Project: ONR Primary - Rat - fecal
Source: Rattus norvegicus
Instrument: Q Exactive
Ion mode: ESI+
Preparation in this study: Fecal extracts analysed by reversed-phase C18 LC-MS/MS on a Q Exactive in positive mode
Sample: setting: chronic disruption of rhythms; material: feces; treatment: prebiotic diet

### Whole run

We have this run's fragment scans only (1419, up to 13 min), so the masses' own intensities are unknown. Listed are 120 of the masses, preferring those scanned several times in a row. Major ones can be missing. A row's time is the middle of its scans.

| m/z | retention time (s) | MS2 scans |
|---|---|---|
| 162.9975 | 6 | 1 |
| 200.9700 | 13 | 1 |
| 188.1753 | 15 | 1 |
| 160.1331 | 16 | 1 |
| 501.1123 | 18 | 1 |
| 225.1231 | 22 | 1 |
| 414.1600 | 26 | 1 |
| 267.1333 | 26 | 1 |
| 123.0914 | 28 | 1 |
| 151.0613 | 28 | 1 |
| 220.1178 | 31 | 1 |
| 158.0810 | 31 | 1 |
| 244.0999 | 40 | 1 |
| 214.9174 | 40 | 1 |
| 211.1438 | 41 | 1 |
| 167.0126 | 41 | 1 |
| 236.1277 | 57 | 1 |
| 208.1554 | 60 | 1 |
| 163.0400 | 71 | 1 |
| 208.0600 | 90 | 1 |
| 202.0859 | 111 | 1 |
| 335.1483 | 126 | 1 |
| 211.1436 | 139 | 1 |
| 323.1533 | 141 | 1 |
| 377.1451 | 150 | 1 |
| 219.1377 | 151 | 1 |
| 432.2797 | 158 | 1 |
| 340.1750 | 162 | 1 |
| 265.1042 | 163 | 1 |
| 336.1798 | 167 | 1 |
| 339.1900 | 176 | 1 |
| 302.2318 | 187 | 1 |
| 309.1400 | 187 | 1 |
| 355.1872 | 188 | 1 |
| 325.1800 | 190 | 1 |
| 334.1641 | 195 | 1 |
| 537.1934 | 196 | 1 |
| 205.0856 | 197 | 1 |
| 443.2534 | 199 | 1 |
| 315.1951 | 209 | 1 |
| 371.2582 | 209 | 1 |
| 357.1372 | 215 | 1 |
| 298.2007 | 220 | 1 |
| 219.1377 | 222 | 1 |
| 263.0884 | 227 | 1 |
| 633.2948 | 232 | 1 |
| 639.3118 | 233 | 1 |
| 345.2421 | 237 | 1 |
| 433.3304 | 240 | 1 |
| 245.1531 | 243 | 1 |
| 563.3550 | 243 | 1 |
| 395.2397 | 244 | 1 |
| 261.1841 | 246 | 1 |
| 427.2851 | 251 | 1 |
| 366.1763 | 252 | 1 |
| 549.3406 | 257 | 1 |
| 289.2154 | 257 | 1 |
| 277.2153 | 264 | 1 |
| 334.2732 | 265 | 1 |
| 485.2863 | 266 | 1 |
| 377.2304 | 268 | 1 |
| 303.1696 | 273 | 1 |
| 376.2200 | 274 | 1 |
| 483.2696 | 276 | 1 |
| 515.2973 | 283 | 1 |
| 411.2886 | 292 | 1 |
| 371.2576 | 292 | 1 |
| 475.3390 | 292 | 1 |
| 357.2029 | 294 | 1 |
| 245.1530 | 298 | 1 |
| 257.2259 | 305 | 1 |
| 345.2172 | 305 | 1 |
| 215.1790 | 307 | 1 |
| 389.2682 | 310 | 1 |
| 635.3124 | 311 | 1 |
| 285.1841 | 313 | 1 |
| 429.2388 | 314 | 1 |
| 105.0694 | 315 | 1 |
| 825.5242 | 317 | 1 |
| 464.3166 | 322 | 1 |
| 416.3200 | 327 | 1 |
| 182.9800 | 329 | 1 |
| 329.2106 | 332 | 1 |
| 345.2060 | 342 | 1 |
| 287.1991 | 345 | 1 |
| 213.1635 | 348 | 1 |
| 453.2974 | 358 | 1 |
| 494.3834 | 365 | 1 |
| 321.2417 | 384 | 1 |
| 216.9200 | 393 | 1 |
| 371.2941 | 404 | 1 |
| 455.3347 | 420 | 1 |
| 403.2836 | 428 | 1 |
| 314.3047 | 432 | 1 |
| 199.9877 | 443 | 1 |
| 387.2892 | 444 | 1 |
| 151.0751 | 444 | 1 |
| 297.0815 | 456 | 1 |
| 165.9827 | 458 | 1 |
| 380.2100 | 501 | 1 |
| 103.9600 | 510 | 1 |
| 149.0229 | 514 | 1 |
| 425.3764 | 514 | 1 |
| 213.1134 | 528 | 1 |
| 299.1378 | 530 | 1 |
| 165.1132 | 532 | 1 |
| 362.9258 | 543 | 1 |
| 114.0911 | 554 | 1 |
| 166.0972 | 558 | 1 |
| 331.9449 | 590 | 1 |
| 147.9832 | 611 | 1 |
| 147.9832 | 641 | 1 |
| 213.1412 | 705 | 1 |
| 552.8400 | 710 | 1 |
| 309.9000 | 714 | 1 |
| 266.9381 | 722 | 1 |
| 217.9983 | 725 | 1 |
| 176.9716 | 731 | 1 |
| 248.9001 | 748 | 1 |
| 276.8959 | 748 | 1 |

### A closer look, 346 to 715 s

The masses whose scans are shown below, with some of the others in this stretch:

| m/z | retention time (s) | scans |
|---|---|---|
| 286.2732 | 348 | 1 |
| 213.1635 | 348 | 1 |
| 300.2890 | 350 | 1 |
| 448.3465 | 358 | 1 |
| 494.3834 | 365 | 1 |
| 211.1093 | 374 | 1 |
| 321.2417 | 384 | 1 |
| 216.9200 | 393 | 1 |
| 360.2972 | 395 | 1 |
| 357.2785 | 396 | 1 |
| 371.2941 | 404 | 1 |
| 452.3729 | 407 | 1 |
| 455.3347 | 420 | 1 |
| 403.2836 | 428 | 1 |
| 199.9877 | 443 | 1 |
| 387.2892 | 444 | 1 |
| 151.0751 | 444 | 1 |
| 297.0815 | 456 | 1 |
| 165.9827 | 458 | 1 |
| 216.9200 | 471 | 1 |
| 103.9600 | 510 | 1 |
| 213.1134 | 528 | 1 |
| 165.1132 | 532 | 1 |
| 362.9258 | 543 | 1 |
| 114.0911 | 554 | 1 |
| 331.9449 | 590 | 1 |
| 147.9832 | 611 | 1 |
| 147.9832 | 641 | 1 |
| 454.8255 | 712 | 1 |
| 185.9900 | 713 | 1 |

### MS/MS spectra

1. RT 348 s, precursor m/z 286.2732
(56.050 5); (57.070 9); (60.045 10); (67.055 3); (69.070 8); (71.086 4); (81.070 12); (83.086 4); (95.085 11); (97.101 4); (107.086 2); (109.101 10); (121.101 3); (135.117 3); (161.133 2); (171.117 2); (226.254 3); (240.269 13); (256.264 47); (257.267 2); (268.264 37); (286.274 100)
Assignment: Ion formula C17H36NO2+; adduct and structure open. Confidence 1.00. Likely class: Organooxygen compounds.
Fragment ions:
- 56.050 C3H6N+
- 57.070 C4H9+
- 60.045 C2H6NO+
- 67.055 C5H7+
- 69.070 C5H9+
- 71.086 C5H11+
- 81.070 C6H9+
- 83.086 C6H11+
- 95.085 C7H11+
- 97.101 C7H13+ loss of C10H23NO2
- 107.086 C8H11+
- 109.101 C8H13+
- 121.101 C9H13+
- 135.117 C10H15+
- 240.269 C16H34N+ loss of CH2O2
- 256.264 C16H34NO+ loss of CH2O
- 268.264 C17H34NO+ loss of H2O
- 286.274 C17H36NO2+ precursor

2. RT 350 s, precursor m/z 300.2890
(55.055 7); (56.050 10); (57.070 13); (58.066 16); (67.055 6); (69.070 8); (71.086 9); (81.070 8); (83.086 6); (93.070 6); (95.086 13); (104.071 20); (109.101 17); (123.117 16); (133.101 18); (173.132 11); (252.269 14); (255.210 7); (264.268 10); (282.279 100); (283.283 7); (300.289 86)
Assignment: C18H38NO2+; most likely C18H37NO2 as [M+H]+. No structure assigned. Confidence 0.87.
Fragment ions:
- 55.055 C4H7+
- 56.050 C3H6N+
- 57.070 C4H9+
- 58.066 C3H8N+
- 67.055 C5H7+
- 69.070 C5H9+
- 71.086 C5H11+
- 81.070 C6H9+
- 83.086 C6H11+
- 93.070 C7H9+
- 95.086 C7H11+
- 104.071 C4H10NO2+ loss of C14H28
- 109.101 C8H13+
- 123.117 C9H15+
- 133.101 C10H13+
- 252.269 C17H34N+ loss of CH4O2
- 264.268 C18H34N+ loss of 2 H2O
- 282.279 C18H36NO+ loss of H2O
- 300.289 C18H38NO2+ precursor
Chance of each structure for C18H37NO2 [M+H]+:
- 1-[(2S,3R)-3-(hydroxymethyl)aziridin-2-yl]pentadecan-1-ol, CCCCCCCCCCCCCCC(O)C1NC1CO, p=0.10
- 5-hydroxy,3E-sphingosine, CCCCCCCCCCCCCC(O)C=CC(N)CO, p=0.04
- Pachastrissamine, CCCCCCCCCCCCCCC1OCC(N)C1O, p=0.03
- 2-amino-2-[(2S,3R)-3-tetradecyloxiran-2-yl]ethanol, CCCCCCCCCCCCCCC1OC1C(N)CO, p=0.03
- something else, p=0.80

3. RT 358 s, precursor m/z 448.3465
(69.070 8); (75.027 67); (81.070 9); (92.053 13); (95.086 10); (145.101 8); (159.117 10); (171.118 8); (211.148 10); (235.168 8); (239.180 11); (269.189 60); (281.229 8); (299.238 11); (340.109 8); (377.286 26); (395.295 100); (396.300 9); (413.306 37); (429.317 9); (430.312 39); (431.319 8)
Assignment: By mass alone: 159.117 C12H15+, 145.101 C11H13+, 95.086 C7H11+, 81.070 C6H9+, 69.070 C5H9+.

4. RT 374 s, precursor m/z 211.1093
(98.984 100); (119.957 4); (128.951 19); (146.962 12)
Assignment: C8H20O4P+; most likely C8H19O4P as [M+H]+. No structure assigned. Confidence 0.97. Likely class: Organic phosphoric acids and derivatives.
Fragment ions:
- 98.984 H4O4P+ loss of C8H16
Chance of each structure for C8H19O4P [M+H]+:
- Di-n-butyl phosphate, CCCCOP(=O)(O)OCCCC, p=0.28
- Octyl dihydrogen phosphate, CCCCCCCCOP(=O)(O)O, p=0.03
- something else, p=0.69

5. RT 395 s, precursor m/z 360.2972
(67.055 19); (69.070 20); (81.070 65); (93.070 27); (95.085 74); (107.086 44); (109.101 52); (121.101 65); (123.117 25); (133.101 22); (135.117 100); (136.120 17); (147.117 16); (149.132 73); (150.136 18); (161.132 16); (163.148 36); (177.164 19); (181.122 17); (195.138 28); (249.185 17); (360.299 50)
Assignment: Tentatively Lithocholic acid, CC(CCC(=O)O)C1CCC2C3CCC4CC(O)CCC4(C)C3CCC12C (C24H40O3, [M+H-H2O]+). Confidence 0.53. Likely class: Steroids and steroid derivatives. What was isolated is the M+1 isotope of that ion.

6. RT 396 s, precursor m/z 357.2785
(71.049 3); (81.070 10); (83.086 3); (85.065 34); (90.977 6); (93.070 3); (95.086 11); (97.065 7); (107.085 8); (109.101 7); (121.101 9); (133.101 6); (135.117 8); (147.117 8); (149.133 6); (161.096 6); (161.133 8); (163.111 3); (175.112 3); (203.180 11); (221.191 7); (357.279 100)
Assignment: Ion formula C24H37O2+; adduct and structure open. Confidence 0.99. Likely class: Steroids and steroid derivatives.
Fragment ions:
- 71.049 C4H7O+
- 81.070 C6H9+
- 83.086 C6H11+
- 85.065 C5H9O+
- 93.070 C7H9+
- 95.086 C7H11+
- 97.065 C6H9O+
- 107.085 C8H11+
- 109.101 C8H13+
- 121.101 C9H13+
- 133.101 C10H13+
- 135.117 C10H15+
- 147.117 C11H15+
- 149.133 C11H17+
- 161.096 C11H13O+ loss of C13H24O
- 161.133 C12H17+ loss of C12H20O2
- 163.111 C11H15O+ loss of C13H22O
- 175.112 C12H15O+ loss of C12H22O
- 203.180 C15H23+ loss of C9H14O2
- 221.191 C15H25O+ loss of C9H12O
- 357.279 C24H37O2+ precursor

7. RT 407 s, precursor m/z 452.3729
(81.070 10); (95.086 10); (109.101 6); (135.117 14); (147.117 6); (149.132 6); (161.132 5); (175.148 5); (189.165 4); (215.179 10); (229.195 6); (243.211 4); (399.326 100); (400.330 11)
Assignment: C27H50NO4+; most likely C27H46O4 as [M+NH4]+. No structure assigned. Confidence 0.91. Likely class: Steroids and steroid derivatives.
Fragment ions:
- 81.070 C6H9+
- 95.086 C7H11+
- 109.101 C8H13+
- 135.117 C10H15+
- 147.117 C11H15+
- 149.132 C11H17+
- 161.132 C12H17+
- 175.148 C13H19+
- 215.179 C16H23+
- 229.195 C17H25+
- 243.211 C18H27+
- 399.326 C27H43O2+ loss of 2 H2O + NH3
Chance of each structure for C27H46O4 [M+NH4]+:
- 3beta,7beta-Dihydroxy-5beta-cholestan-26-oic acid, CC(CCCC(C)C1CCC2C3C(O)CC4CC(O)CCC4(C)C3CCC12C)C(=O)O, p=0.29
- 3beta,12alpha-Dihydroxy-5beta-cholestan-26-oic acid, CC(CCCC(C)C1CCC2C3CCC4CC(O)CCC4(C)C3CC(O)C12C)C(=O)O, p=0.10
- something else, p=0.61

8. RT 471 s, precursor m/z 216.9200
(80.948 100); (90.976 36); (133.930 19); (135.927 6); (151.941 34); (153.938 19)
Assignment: Likely inorganic or metal-containing ion. Confidence 0.80.

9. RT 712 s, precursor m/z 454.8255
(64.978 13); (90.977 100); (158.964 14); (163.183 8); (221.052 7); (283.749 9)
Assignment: Likely inorganic or metal-containing ion. Confidence 0.65.

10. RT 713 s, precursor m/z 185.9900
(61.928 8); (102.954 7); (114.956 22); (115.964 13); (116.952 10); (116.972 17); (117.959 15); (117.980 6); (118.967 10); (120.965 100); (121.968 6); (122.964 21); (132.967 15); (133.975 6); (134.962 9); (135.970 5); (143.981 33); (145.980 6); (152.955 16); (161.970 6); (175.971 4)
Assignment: Likely inorganic or metal-containing ion. Confidence 0.80.

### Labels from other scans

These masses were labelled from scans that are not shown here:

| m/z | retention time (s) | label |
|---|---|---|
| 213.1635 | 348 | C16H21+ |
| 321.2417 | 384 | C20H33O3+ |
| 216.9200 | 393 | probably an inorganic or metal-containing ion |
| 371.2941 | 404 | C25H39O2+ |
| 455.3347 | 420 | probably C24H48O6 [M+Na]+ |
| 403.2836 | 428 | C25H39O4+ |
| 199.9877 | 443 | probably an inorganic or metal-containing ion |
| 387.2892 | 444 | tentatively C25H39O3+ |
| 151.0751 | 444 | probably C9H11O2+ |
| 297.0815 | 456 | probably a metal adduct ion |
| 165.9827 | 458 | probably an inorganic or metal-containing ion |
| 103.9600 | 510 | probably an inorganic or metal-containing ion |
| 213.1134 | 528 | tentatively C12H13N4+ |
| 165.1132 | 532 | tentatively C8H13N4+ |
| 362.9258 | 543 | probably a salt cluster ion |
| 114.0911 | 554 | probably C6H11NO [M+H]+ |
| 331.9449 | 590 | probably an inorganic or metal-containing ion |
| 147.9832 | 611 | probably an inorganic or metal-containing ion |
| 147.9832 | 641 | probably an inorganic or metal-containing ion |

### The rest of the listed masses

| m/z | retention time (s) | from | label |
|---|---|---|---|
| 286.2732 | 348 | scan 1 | C17H36NO2+ |
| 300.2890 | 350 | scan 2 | probably C18H37NO2 [M+H]+ |
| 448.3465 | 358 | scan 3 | unassigned |
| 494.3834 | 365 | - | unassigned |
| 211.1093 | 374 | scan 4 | probably C8H19O4P [M+H]+ |
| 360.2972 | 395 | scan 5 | perhaps an isotope peak of C24H39O2+ |
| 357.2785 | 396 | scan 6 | C24H37O2+ |
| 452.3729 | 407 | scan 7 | probably C27H46O4 [M+NH4]+ |
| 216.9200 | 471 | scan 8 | probably an inorganic or metal-containing ion |
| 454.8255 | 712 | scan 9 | probably an inorganic or metal-containing ion |
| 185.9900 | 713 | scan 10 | probably an inorganic or metal-containing ion |